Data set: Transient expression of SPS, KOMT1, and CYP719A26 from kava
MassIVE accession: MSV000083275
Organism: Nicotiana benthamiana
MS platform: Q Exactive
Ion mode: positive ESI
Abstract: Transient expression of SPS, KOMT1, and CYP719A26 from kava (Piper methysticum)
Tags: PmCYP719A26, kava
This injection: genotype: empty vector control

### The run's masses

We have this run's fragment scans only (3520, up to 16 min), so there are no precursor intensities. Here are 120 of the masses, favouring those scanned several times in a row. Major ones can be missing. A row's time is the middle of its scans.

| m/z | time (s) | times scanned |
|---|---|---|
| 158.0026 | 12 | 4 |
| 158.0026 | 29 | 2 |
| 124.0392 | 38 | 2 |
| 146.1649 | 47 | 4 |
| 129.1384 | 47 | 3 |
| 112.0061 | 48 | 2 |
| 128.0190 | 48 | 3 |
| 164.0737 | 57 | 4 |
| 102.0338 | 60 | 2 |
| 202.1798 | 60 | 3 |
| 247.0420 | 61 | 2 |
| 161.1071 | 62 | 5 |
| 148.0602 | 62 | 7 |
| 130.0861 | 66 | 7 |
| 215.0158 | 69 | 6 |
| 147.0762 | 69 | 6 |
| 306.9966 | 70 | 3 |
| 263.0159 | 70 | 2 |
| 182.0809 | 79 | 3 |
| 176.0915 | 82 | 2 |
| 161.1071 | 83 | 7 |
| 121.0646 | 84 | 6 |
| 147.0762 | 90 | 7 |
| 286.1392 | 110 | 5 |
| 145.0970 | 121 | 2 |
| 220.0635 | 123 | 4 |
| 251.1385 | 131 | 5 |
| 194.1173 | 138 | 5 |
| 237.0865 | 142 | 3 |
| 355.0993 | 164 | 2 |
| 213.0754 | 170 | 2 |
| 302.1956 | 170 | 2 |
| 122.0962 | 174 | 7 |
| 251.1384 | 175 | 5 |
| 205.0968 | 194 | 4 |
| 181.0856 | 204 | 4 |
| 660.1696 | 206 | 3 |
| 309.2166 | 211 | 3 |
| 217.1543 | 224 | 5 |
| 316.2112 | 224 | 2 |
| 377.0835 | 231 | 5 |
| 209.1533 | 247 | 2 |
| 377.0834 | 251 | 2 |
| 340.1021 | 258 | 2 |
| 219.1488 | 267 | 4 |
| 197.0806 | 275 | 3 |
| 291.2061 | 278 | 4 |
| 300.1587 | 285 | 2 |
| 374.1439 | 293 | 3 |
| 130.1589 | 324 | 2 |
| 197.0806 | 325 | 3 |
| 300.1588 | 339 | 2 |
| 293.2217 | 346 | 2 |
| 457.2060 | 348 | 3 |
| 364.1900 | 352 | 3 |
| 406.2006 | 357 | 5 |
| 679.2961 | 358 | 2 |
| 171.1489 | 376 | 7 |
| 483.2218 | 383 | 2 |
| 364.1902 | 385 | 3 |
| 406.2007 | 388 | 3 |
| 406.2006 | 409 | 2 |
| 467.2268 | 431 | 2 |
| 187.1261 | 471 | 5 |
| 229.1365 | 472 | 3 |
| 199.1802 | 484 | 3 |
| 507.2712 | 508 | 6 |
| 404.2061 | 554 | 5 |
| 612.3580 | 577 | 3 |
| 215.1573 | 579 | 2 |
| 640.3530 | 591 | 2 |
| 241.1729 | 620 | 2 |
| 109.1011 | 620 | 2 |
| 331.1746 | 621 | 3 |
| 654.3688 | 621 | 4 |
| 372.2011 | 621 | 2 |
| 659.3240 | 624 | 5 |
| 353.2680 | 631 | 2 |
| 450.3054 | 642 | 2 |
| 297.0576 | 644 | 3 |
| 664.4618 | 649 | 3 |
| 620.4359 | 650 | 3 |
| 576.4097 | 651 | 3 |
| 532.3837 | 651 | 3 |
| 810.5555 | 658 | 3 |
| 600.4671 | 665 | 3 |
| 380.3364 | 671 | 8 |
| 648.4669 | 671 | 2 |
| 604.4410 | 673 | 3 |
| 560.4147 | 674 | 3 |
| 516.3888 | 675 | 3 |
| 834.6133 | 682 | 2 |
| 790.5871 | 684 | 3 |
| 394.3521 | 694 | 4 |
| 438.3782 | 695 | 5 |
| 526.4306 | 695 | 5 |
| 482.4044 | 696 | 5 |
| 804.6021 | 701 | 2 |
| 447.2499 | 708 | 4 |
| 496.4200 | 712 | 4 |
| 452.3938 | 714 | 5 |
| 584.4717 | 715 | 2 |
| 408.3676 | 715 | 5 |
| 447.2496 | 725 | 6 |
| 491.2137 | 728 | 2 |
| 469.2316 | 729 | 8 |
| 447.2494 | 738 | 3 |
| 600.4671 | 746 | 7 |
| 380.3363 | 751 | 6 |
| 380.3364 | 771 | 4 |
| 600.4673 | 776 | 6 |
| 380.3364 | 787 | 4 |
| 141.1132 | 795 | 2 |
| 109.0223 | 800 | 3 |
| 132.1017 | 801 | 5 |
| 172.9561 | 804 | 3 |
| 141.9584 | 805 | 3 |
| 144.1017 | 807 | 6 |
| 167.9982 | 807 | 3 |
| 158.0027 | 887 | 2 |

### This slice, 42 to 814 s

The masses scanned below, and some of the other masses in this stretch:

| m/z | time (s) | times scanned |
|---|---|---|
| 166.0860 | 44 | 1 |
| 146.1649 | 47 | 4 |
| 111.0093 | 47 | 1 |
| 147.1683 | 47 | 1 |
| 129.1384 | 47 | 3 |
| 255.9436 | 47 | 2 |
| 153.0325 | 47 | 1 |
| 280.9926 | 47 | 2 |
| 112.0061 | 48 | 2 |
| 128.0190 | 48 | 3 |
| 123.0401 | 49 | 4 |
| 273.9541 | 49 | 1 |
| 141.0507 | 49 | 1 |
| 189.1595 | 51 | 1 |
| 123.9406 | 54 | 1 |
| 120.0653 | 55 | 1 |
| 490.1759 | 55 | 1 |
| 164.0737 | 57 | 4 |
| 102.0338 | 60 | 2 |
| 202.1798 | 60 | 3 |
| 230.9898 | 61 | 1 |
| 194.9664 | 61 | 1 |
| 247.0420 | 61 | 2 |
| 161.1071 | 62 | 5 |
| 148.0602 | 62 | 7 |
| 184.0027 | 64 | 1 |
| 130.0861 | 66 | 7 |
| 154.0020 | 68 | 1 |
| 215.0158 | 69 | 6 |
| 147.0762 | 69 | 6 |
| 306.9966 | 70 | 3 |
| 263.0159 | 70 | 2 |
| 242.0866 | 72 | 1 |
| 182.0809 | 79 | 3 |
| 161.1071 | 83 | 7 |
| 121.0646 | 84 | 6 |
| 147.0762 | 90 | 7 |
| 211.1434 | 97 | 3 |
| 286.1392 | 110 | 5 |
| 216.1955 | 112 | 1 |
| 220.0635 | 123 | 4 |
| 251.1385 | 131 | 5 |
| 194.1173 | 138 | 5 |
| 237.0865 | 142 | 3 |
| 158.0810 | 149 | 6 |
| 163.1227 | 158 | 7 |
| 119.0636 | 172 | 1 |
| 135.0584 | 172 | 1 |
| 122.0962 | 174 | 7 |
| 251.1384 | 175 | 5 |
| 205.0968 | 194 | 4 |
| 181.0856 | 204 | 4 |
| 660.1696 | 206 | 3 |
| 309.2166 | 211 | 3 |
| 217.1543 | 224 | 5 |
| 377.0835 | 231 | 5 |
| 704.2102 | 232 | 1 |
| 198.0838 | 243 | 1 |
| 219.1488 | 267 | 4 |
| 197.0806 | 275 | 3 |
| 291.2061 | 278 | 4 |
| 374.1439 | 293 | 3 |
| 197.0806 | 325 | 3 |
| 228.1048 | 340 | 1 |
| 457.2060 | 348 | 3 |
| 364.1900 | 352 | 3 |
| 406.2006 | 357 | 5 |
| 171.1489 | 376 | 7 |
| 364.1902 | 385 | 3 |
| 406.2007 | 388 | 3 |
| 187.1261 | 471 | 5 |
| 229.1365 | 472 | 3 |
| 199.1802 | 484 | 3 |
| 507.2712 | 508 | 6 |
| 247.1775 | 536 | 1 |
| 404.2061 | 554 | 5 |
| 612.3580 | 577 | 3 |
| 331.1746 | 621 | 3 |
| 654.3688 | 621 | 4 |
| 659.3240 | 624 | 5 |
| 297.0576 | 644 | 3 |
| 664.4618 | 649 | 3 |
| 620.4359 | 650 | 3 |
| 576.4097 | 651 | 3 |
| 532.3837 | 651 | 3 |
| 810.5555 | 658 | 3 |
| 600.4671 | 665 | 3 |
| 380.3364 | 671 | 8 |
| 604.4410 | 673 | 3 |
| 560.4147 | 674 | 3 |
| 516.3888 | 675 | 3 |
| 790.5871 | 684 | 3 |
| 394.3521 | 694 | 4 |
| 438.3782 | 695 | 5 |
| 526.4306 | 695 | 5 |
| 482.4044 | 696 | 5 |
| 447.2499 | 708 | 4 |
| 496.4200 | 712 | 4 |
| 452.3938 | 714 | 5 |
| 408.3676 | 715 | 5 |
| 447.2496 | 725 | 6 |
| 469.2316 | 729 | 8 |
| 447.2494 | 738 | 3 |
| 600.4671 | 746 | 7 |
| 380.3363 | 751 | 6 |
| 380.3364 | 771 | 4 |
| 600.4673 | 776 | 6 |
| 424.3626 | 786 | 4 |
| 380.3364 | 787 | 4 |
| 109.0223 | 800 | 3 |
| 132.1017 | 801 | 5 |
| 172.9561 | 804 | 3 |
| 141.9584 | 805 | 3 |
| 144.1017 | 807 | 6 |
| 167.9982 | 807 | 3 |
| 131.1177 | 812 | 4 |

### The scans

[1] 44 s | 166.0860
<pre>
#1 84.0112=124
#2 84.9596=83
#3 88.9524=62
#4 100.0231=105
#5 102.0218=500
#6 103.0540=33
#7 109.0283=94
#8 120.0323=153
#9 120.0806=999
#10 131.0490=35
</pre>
Likely formula C9H11NO2 ([M+H]+, ion C9H12NO2+).
Structure candidates, most likely first:
- Cinnamic acid, O=C(O)C=Cc1ccccc1 as [M+NH4]+ 0.13
- Phenylalanine, NC(Cc1ccccc1)C(=O)O as [M+H]+ 0.08
- other 0.79
Peak formulas, by exact mass:
- 120.0806 C8H10N+
- 109.0283 C6H5O2+

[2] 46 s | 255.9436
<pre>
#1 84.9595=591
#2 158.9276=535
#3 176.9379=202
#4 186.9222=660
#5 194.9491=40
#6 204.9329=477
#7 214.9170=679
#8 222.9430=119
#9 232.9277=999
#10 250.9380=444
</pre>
Reads as inorganic or metal-containing ion.

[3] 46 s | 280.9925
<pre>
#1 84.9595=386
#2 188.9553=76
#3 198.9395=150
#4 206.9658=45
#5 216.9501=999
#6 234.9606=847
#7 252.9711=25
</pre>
Reads as inorganic or metal-containing ion.

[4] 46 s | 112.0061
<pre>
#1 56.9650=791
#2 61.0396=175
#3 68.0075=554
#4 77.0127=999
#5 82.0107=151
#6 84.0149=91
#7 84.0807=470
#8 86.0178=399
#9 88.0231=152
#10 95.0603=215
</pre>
Not annotated.

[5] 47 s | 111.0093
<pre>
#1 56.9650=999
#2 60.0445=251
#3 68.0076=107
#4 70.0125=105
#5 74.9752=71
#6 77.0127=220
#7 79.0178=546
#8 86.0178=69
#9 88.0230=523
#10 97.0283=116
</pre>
Small ions: 79.0178 C5H3O+, 60.0445 C2H6NO+.

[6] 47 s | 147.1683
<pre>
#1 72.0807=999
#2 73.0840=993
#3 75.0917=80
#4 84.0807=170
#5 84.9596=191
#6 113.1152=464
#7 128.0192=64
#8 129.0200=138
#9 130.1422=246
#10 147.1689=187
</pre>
Composition C7H20N3+; not identified further. What was isolated is the M+1 isotope of that ion.

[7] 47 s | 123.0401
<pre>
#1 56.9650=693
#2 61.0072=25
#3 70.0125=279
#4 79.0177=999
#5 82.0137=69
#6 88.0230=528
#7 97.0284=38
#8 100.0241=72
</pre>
Reads as magnesium adduct ion (MgC4H7N2O+).

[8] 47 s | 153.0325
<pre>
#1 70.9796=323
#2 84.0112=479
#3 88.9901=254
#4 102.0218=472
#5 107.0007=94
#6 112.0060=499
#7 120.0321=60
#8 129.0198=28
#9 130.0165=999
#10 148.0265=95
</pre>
Reads as magnesium adduct ion (MgC5H9N2S+).

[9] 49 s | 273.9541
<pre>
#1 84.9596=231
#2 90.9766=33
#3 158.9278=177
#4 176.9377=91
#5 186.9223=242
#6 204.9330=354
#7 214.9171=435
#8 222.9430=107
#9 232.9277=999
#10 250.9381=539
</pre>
Reads as inorganic or metal-containing ion.

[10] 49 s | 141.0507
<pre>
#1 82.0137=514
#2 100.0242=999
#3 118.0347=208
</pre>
Reads as magnesium adduct ion (MgC4H9N2O2+).

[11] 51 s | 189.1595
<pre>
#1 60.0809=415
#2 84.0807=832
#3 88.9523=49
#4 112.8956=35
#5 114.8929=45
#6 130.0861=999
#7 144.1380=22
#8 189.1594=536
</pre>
Composition C9H21N2O2+; not identified further. Class: Carboxylic acids and derivatives.
Peak formulas, by exact mass:
- 189.1594 C9H21N2O2+ precursor
- 130.0861 C6H12NO2+
- 84.0807 C5H10N+
- 60.0809 C3H10N+

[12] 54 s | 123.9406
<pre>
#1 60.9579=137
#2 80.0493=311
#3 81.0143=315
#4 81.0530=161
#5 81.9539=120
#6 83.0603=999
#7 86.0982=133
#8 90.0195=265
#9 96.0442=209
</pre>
No confident match or formula.

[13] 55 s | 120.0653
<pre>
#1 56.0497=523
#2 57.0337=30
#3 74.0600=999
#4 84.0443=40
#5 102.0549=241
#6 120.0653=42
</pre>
Likely formula C4H9NO3 ([M+H]+, ion C4H10NO3+). Class: Carboxylic acids and derivatives.
Structure candidates for C4H9NO3 [M+H]+, most likely first:
- threonine, CC(O)C(N)C(=O)O 0.16
- other 0.84
Peak formulas, by exact mass:
- 120.0653 C4H10NO3+ precursor
- 102.0549 C4H8NO2+
- 74.0600 C3H8NO+
- 56.0497 C3H6N+

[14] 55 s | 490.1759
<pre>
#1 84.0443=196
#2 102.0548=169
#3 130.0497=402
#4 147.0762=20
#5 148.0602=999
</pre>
Reads as magnesium adduct ion (MgC17H30N4O11+).

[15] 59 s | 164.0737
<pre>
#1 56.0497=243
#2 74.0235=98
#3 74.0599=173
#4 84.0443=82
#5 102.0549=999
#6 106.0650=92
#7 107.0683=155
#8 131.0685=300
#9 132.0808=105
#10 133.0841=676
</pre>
Composition C6H14NO2S+; not identified further. Class: Carboxylic acids and derivatives.
Peak formulas, by exact mass:
- 102.0549 C4H8NO2+
- 84.0443 C4H6NO+
- 74.0599 C3H8NO+
- 74.0235 C2H4NO2+
- 56.0497 C3H6N+

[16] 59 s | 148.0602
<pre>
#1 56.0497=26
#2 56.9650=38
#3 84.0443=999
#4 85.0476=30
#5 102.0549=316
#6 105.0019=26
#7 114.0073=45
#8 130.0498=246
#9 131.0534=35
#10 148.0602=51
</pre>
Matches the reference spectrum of glutamic acid. Formula C5H9NO4, ion [M+H]+, structure NC(CCC(=O)O)C(=O)O. Isomers are not excluded. Class: Carboxylic acids and derivatives.
Peak formulas, by exact mass:
- 148.0602 C5H10NO4+ precursor
- 130.0498 C5H8NO3+
- 102.0549 C4H8NO2+
- 84.0443 C4H6NO+
- 56.0497 C3H6N+

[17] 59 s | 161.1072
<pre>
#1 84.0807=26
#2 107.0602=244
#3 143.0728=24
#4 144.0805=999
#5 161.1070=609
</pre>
[M+H]+, C10H12N2, C1=CCC(c2cccnc2)NC1, Anatabine [level 2]. Belongs to Organic nitrogen compounds / Organonitrogen compounds.
Peak formulas, by exact mass:
- 161.1070 C10H13N2+ precursor
- 144.0805 C10H10N+
- 107.0602 C6H7N2+

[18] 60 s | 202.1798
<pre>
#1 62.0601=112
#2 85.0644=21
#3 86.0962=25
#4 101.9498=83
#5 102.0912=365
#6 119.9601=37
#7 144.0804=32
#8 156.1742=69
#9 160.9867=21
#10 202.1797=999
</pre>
[M+H]+ of C11H23NO2; a weak lead is 4-Hydroxy-1-(2-hydroxyethyl)-2,2,6,6-tetramethylpiperidine, CC1(C)CC(O)CC(C)(C)N1CCO or something close to it.
Structure candidates for C11H23NO2 [M+H]+, most likely first:
- 4-Hydroxy-1-(2-hydroxyethyl)-2,2,6,6-tetramethylpiperidine, CC1(C)CC(O)CC(C)(C)N1CCO 0.48
- 1-(2-hydroxyethyl)-2,2,5,5-tetramethylpiperidin-4-ol, CC1(C)CN(CCO)C(C)(C)CC1O 0.12
- 1-hydroxy-2,2,6-trimethyl-6-propylpiperidin-4-ol, CCCC1(C)CC(O)CC(C)(C)N1O 0.07
- 1-(2-hydroxyethyl)-2,2,5,6-tetramethylpiperidin-4-ol, CC1C(O)CC(C)(C)N(CCO)C1C 0.04
- other 0.29
Peak formulas, by exact mass:
- 202.1797 C11H24NO2+ precursor
- 156.1742 C10H22N+
- 102.0912 C5H12NO+
- 86.0962 C5H12N+
- 85.0644 C5H9O+
- 62.0601 C2H8NO+

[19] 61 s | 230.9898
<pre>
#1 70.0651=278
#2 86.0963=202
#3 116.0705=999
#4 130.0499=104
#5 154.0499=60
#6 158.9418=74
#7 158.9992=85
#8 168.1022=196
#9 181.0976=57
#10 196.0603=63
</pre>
Unknown.

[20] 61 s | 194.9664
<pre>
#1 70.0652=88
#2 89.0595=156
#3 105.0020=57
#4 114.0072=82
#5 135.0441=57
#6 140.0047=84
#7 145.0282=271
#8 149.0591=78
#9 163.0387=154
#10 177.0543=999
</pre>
Unknown.

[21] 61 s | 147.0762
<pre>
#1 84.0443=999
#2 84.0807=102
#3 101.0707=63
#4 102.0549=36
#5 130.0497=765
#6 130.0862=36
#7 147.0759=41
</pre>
Glutamine, C5H10N2O3, [M+H]+, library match (level 2). SMILES N=C(O)CCC(N)C(=O)O. (Carboxylic acids and derivatives).
Peak formulas, by exact mass:
- 147.0759 C5H11N2O3+ precursor
- 130.0497 C5H8NO3+
- 102.0549 C4H8NO2+
- 101.0707 C4H9N2O+
- 84.0443 C4H6NO+

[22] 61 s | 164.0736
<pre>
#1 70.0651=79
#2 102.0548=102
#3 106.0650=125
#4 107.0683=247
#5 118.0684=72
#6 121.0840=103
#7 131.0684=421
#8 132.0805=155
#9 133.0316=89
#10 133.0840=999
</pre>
Composition C6H14NO2S+; not identified further.

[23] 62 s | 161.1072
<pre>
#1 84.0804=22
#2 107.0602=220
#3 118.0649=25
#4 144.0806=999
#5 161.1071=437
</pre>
Neutral formula C10H12N2 ([M+H]+); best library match Anatabine, SMILES C1=CCC(c2cccnc2)NC1. (Organic nitrogen compounds > Organonitrogen compounds).
Peak formulas, by exact mass:
- 161.1071 C10H13N2+ precursor
- 144.0806 C10H10N+
- 118.0649 C8H8N+
- 107.0602 C6H7N2+

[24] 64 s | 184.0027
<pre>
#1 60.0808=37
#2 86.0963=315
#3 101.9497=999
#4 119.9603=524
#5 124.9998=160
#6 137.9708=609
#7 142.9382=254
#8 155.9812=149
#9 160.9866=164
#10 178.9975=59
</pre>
Reads as inorganic or metal-containing ion.

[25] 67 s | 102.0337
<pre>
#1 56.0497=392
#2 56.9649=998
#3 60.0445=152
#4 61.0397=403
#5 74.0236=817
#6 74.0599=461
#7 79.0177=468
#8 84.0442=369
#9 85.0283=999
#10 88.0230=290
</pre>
No confident match or formula.

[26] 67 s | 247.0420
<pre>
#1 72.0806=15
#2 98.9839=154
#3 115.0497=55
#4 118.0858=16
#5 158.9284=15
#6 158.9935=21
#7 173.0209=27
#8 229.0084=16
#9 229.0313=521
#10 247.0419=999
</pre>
Likely formula C7H12O8 ([M+Na]+, ion C7H12NaO8+). A better scan would help confirm this.
Peak formulas, by exact mass:
- 247.0419 C7H12NaO8+ precursor
- 229.0313 C7H10NaO7+

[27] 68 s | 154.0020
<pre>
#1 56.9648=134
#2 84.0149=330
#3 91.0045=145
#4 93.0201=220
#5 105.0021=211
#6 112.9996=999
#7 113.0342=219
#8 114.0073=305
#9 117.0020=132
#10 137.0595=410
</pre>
Unknown.

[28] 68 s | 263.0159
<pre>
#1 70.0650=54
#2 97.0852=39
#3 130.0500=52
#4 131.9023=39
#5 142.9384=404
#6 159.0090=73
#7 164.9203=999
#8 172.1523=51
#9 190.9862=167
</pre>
Composition C7H12KO8+; not identified further. This ion alone may not settle the call. Some main peaks are unassigned, so the spectrum may be mixed.

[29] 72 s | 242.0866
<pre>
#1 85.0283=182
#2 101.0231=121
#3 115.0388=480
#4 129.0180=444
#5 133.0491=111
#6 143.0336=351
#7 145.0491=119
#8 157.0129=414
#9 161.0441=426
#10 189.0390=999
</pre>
Likely formula C7H12O8 ([M+NH4]+, ion C7H16NO8+).
Structure candidates for C7H12O8 [M+NH4]+, most likely first:
- 2,3,5-trihydroxy-4-methoxyhexanedioic acid, COC(C(O)C(=O)O)C(O)C(O)C(=O)O 0.07
- 3,4,5,6-tetrahydroxy-4-methoxyoxane-2-carboxylic acid, COC1(O)C(O)C(O)OC(C(=O)O)C1O 0.04
- 3,4,5,6-tetrahydroxy-3-methoxyoxane-2-carboxylic acid, COC1(O)C(C(=O)O)OC(O)C(O)C1O 0.04
- 2,3,4-trihydroxy-5-methoxyhexanedioic acid, COC(C(=O)O)C(O)C(O)C(O)C(=O)O (in silico) 0.03
- other 0.82
Peak formulas, by exact mass:
- 189.0390 C7H9O6+
- 161.0441 C6H9O5+
- 157.0129 C6H5O5+
- 145.0491 C6H9O4+
- 143.0336 C6H7O4+
- 133.0491 C5H9O4+
- 129.0180 C5H5O4+
- 115.0388 C5H7O3+
- 101.0231 C4H5O3+
- 85.0283 C4H5O2+

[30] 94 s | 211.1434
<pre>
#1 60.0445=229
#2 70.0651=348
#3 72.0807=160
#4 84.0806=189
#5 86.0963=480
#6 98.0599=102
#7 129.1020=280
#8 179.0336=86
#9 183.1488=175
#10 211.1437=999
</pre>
Likely formula C11H18N2O2 ([M+H]+, ion C11H19N2O2+). Class: Carboxylic acids and derivatives.
Structure candidates for C11H18N2O2 [M+H]+, most likely first:
- Cyclo(proline-leucine), CC(C)CC1NC(=O)C2CCCN2C1=O 0.48
- other 0.52
Peak formulas, by exact mass:
- 211.1437 C11H19N2O2+ precursor
- 183.1488 C10H19N2O+
- 129.1020 C6H13N2O+
- 98.0599 C5H8NO+
- 86.0963 C5H12N+
- 84.0806 C5H10N+
- 72.0807 C4H10N+
- 70.0651 C4H8N+
- 60.0445 C2H6NO+

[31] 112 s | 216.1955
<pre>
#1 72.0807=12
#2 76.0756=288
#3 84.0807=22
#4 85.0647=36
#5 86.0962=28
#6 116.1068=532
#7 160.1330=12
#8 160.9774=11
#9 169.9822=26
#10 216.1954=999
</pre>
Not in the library, but it fragments like 4-Hydroxy-1-(2-hydroxyethyl)-2,2,6,6-tetramethylpiperidine (CC1(C)CC(O)CC(C)(C)N1CCO) offset by +14.0157 = +CH2. 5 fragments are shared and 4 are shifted. That gives C12H25NO2 ([M+H]+). The formula is firmer than the structure.
Peak formulas, by exact mass:
- 216.1954 C12H26NO2+ precursor
- 116.1068 C6H14NO+
- 85.0647 C5H9O+
- 84.0807 C5H10N+
- 76.0756 C3H10NO+
- 72.0807 C4H10N+

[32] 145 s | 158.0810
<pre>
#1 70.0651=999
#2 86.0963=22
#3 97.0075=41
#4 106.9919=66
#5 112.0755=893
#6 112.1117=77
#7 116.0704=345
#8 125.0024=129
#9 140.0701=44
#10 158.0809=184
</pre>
Composition C7H12NO3+; not identified further. Class: Carboxylic acids and derivatives.
Peak formulas, by exact mass:
- 158.0809 C7H12NO3+ precursor
- 140.0701 C7H10NO2+
- 116.0704 C5H10NO2+
- 112.0755 C6H10NO+
- 70.0651 C4H8N+

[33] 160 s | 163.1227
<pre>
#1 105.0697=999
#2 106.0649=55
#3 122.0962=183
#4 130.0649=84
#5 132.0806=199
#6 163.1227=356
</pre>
Likely formula C10H14N2 ([M+H]+, ion C10H15N2+). Class: Benzene and substituted derivatives.
Structure candidates for C10H14N2 [M+H]+, most likely first:
- N'-(2,4-Dimethylphenyl)-N-methylformamidine, CN=CNc1ccc(C)cc1C 0.26
- N'-(2-phenylethyl)ethanimidamide, CC(N)=NCCc1ccccc1 0.07
- CN=CNCCc1ccccc1 (in silico) 0.03
- other 0.64
Peak formulas, by exact mass:
- 163.1227 C10H15N2+ precursor
- 132.0806 C9H10N+
- 122.0962 C8H12N+
- 106.0649 C7H8N+
- 105.0697 C8H9+

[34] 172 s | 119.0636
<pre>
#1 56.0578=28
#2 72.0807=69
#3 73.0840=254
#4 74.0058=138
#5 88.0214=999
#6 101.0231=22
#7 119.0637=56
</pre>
[M+H]+ of C4H10N2S; best candidate, uncertain: 1,1,3-Trimethyl-2-thiourea, CNC(=S)N(C)C. Class: Thioureas.
Structure candidates for C4H10N2S [M+H]+, most likely first:
- 1,1,3-Trimethyl-2-thiourea, CNC(=S)N(C)C 0.58
- other 0.42
Peak formulas, by exact mass:
- 119.0637 C4H11N2S+ precursor
- 88.0214 C3H6NS+
- 74.0058 C2H4NS+
- 72.0807 C4H10N+

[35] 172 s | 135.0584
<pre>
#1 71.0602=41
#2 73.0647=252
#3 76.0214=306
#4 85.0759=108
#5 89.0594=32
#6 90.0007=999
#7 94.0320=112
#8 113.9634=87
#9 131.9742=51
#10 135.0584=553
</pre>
Likely formula C4H10N2OS ([M+H]+, ion C4H11N2OS+).
Peak formulas, by exact mass:
- 135.0584 C4H11N2OS+ precursor
- 94.0320 C2H8NOS+
- 90.0007 C2H4NOS+
- 85.0759 C4H9N2+
- 76.0214 C2H6NS+
- 73.0647 C4H9O+
- 71.0602 C3H7N2+

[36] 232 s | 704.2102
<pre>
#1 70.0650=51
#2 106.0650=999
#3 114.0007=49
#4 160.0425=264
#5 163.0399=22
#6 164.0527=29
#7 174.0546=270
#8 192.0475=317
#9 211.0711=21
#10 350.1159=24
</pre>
Small ions: 106.0650 C7H8N+, 70.0650 C4H8N+.

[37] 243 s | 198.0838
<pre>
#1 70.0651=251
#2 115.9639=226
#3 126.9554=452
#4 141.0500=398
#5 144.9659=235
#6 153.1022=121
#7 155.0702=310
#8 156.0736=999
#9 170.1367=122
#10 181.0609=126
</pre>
Losses from the precursor: C2H2O to 156.0736. Small ions: 153.1022 C8H13N2O+, 70.0651 C4H8N+. Possible markers: 70.0651 (proline immonium).

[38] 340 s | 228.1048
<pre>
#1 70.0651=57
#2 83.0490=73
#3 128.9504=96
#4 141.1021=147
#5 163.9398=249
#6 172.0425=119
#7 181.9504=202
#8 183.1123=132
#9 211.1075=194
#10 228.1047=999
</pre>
Losses from the precursor: C4H8 to 172.0425. Small ions: 83.0490 C5H7O+, 70.0651 C4H8N+. Possible markers: 70.0651 (proline immonium).

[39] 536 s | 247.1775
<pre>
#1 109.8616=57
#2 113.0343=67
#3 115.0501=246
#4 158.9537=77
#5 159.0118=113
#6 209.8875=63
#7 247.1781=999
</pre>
Composition C13H24N2NaO+; not identified further. This ion alone may not settle the call.

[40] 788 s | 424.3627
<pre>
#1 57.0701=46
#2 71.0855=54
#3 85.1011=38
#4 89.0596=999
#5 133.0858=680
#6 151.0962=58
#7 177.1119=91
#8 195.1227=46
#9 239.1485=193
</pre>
[M+NH4]+ of C22H46O6; probably Laureth-5, CCCCCCCCCCCCOCCOCCOCCOCCOCCO or a near isomer. Class: Organooxygen compounds.
Structure candidates for C22H46O6 [M+NH4]+, most likely first:
- Laureth-5, CCCCCCCCCCCCOCCOCCOCCOCCOCCO 0.48
- CCCCCCCCCCC(C)OCCOCCOCCOCCOCCO 0.17
- CCCCCCCCCC(CC)OCCOCCOCCOCCOCCO 0.09
- CCCCCCCC(CCCC)OCCOCCOCCOCCOCCO 0.04
- other 0.22
Peak formulas, by exact mass:
- 239.1485 C10H23O6+
- 195.1227 C8H19O5+
- 151.0962 C6H15O4+
- 71.0855 C5H11+
- 57.0701 C4H9+

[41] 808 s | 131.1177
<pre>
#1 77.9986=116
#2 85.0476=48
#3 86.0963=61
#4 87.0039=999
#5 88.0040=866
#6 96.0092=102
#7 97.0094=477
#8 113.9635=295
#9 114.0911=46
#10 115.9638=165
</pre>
Likely formula C6H14N2O ([M+H]+, ion C6H15N2O+). Some main peaks are unassigned, so the spectrum may be mixed.

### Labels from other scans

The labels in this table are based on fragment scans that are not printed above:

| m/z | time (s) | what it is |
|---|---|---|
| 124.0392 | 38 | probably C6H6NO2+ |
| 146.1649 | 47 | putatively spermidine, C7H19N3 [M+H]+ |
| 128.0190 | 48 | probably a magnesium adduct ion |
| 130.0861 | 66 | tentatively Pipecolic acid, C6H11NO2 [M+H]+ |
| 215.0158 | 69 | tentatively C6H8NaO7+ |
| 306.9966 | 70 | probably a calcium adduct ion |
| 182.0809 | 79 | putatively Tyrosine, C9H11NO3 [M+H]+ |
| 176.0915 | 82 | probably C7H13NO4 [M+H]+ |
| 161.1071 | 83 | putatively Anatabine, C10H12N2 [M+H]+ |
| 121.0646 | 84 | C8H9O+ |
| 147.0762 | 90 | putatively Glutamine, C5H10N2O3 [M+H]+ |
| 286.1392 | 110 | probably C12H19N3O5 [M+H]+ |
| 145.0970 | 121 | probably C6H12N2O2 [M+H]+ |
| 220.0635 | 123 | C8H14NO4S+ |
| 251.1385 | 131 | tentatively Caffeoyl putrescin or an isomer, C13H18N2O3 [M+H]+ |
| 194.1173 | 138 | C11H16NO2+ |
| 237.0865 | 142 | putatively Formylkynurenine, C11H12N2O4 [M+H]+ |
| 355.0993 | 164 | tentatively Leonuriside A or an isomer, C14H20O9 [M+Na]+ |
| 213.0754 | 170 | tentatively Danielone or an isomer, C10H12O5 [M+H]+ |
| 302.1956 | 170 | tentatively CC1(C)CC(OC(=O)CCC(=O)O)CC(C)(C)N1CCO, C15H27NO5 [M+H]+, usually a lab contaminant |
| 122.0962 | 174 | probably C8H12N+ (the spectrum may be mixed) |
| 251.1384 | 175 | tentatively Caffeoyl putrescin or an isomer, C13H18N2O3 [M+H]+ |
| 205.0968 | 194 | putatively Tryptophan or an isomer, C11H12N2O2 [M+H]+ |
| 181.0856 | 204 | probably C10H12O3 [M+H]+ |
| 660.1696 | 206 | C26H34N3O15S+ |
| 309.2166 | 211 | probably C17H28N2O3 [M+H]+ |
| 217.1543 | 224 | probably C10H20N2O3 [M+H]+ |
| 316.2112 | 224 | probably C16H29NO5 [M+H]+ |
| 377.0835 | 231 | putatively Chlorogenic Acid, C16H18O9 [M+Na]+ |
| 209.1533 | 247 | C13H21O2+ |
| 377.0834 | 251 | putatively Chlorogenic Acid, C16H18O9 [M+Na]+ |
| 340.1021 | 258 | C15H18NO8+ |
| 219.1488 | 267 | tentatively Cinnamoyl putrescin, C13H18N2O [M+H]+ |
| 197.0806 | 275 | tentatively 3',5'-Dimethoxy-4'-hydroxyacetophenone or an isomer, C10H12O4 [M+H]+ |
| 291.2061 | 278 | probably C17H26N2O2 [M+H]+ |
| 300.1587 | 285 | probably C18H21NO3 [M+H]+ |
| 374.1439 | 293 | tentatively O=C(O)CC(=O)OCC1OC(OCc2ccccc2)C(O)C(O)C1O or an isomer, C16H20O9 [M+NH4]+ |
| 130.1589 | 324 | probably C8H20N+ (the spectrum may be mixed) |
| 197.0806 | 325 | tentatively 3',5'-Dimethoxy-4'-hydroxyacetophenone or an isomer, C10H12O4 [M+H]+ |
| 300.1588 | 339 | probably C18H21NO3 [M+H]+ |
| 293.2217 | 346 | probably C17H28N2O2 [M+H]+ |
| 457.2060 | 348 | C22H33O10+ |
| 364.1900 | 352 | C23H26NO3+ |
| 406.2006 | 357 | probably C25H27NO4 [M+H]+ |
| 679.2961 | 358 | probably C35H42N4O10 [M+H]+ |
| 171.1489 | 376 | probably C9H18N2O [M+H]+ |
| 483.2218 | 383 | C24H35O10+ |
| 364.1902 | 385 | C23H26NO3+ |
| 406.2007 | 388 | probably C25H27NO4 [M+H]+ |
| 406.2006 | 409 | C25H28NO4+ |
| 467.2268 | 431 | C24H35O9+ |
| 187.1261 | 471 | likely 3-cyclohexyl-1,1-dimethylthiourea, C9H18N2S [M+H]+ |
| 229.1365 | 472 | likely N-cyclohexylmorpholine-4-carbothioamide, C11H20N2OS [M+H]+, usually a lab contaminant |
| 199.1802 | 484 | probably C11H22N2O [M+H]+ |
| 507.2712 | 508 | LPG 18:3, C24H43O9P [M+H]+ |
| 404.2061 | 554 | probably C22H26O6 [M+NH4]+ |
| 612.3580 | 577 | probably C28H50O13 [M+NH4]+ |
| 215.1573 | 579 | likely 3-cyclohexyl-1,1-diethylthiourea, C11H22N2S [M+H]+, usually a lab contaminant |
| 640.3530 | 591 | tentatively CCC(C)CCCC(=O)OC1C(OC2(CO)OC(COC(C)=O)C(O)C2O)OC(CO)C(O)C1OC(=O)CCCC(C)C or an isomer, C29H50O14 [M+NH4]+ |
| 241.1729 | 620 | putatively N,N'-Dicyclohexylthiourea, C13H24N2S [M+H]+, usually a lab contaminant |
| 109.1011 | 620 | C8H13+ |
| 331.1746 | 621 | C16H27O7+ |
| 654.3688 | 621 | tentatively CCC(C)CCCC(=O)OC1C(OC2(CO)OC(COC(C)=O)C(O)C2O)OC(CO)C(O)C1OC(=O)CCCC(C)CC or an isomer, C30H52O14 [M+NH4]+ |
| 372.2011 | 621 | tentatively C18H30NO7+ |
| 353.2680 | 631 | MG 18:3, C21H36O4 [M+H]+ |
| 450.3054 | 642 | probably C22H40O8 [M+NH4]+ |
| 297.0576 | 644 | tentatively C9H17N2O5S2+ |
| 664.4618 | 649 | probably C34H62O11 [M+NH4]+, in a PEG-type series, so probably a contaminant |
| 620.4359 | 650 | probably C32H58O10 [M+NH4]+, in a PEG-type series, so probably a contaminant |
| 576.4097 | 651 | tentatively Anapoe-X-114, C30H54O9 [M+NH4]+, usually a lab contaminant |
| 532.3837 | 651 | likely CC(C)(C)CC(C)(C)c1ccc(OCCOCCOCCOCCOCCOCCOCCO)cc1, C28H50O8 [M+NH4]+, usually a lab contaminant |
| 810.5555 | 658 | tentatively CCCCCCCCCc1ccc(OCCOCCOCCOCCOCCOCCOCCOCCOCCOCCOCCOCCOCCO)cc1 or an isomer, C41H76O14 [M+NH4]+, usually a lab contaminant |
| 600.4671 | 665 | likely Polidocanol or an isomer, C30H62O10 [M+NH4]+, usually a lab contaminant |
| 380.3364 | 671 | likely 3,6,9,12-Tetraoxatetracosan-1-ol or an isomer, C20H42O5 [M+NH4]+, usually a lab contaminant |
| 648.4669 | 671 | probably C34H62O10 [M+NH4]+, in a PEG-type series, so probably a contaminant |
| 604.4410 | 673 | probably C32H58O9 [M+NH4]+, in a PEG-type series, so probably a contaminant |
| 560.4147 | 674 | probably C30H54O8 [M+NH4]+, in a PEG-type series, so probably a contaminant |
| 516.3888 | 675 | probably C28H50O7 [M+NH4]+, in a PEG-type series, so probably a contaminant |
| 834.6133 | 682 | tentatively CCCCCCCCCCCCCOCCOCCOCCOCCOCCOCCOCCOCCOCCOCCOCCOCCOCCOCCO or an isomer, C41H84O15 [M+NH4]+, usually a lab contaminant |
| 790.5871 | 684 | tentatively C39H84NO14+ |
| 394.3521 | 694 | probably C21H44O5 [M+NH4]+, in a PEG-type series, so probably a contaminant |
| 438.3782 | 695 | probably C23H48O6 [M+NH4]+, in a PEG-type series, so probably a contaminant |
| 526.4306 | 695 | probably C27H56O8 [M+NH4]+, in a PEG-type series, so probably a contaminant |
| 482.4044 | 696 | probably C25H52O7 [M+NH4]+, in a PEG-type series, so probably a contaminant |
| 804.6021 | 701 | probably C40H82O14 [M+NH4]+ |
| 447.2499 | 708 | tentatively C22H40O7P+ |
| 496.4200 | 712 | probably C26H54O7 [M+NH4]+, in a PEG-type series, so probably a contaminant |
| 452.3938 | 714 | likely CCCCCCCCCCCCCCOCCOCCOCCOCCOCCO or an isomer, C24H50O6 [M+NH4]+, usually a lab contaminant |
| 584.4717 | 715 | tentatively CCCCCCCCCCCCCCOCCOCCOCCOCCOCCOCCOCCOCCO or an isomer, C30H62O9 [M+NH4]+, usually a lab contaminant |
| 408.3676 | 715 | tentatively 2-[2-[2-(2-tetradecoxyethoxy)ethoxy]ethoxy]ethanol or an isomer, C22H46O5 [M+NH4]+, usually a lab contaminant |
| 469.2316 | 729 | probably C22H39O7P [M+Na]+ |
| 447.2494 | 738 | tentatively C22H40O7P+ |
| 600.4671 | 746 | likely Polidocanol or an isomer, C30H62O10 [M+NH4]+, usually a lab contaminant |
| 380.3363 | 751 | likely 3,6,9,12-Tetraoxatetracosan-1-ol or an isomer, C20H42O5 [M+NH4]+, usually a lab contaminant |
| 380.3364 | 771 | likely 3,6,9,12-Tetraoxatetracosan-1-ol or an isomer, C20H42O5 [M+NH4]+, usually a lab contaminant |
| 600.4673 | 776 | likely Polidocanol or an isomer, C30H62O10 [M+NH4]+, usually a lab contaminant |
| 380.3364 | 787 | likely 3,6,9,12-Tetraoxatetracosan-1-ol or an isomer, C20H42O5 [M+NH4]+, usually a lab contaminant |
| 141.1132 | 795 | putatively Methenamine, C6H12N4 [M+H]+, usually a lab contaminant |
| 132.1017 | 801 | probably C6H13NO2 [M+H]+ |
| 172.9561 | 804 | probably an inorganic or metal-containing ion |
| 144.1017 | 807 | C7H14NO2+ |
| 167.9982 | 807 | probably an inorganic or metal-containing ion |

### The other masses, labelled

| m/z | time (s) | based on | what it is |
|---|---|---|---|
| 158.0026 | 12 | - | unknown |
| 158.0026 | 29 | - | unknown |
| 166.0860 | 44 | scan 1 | probably C9H11NO2 [M+H]+ |
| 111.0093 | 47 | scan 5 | unknown |
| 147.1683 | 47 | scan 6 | perhaps an isotope peak of C7H20N3+ |
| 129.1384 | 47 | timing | probably [M+H-NH3]+ of the molecule that gives 146.1649 (putatively spermidine) |
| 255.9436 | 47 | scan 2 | probably an inorganic or metal-containing ion |
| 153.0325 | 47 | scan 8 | probably a magnesium adduct ion |
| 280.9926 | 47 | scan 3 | probably an inorganic or metal-containing ion |
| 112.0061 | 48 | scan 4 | unknown |
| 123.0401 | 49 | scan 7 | probably a magnesium adduct ion |
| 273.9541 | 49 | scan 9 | probably an inorganic or metal-containing ion |
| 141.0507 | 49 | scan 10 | probably a magnesium adduct ion |
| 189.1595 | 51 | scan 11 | C9H21N2O2+ |
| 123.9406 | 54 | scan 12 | unknown |
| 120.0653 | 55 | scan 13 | probably C4H9NO3 [M+H]+ |
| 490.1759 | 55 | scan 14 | probably a magnesium adduct ion |
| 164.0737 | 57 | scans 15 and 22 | C6H14NO2S+ |
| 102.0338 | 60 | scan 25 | unknown |
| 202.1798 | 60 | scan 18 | tentatively 4-Hydroxy-1-(2-hydroxyethyl)-2,2,6,6-tetramethylpiperidine or an isomer, C11H23NO2 [M+H]+, usually a lab contaminant |
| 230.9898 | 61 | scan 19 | unknown |
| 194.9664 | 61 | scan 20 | unknown |
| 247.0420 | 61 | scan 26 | probably C7H12O8 [M+Na]+ |
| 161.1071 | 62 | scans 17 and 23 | putatively Anatabine, C10H12N2 [M+H]+ |
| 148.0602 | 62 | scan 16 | putatively glutamic acid, C5H9NO4 [M+H]+ |
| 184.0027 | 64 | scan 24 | probably an inorganic or metal-containing ion |
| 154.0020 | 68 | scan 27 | unknown |
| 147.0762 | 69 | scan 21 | putatively Glutamine, C5H10N2O3 [M+H]+ |
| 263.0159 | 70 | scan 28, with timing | probably [M+K]+ of the molecule that gives 242.0866 (C7H12O8) |
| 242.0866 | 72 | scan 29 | probably C7H12O8 [M+NH4]+ |
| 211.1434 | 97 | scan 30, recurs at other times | probably C11H18N2O2 [M+H]+ (perhaps background, or a peak's tail) |
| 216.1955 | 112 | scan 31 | probably C12H25NO2 [M+H]+ |
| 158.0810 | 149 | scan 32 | C7H12NO3+ |
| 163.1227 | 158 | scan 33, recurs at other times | probably C10H14N2 [M+H]+ (perhaps background, or a peak's tail) |
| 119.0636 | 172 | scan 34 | tentatively 1,1,3-Trimethyl-2-thiourea, C4H10N2S [M+H]+ |
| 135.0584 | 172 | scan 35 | probably C4H10N2OS [M+H]+ |
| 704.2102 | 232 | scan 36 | unknown |
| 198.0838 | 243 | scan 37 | unknown |
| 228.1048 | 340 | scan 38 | unknown |
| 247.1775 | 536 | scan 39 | probably C13H24N2NaO+ |
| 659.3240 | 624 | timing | probably [M+Na]+ of the molecule that gives 654.3688 (C30H52O14) |
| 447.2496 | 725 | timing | probably [M+H]+ of the molecule that gives 469.2316 (C22H39O7P) |
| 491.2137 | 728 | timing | probably [M+2Na-H]+ of the molecule that gives 469.2316 (C22H39O7P) |
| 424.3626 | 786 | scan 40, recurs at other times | likely Laureth-5 or an isomer, C22H46O6 [M+NH4]+, usually a lab contaminant (perhaps background, or a peak's tail) |
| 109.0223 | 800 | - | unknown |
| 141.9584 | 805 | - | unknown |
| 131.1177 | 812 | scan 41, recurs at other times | probably C6H14N2O [M+H]+ (the spectrum may be mixed) (perhaps background, or a peak's tail) |
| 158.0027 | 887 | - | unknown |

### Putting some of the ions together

- At 47 s, 2 masses probably come from one molecule, putatively spermidine (C7H19N3): 146.1649 [M+H]+ and 129.1384 [M+H-NH3]+.
- At 72 s, 2 masses probably come from one molecule, C7H12O8: 242.0866 [M+NH4]+ and 263.0159 [M+K]+.
- At 621 s, 2 masses probably come from one molecule, tentatively CCC(C)CCCC(=O)OC1C(OC2(CO)OC(COC(C)=O)C(O)C2O)OC(CO)C(O)C1OC(=O)CCCC(C)CC or an isomer (C30H52O14): 654.3688 [M+NH4]+ and 659.3240 [M+Na]+.
- At 729 s, 3 masses probably come from one molecule, C22H39O7P: 469.2316 [M+Na]+, 447.2496 [M+H]+ and 491.2137 [M+2Na-H]+.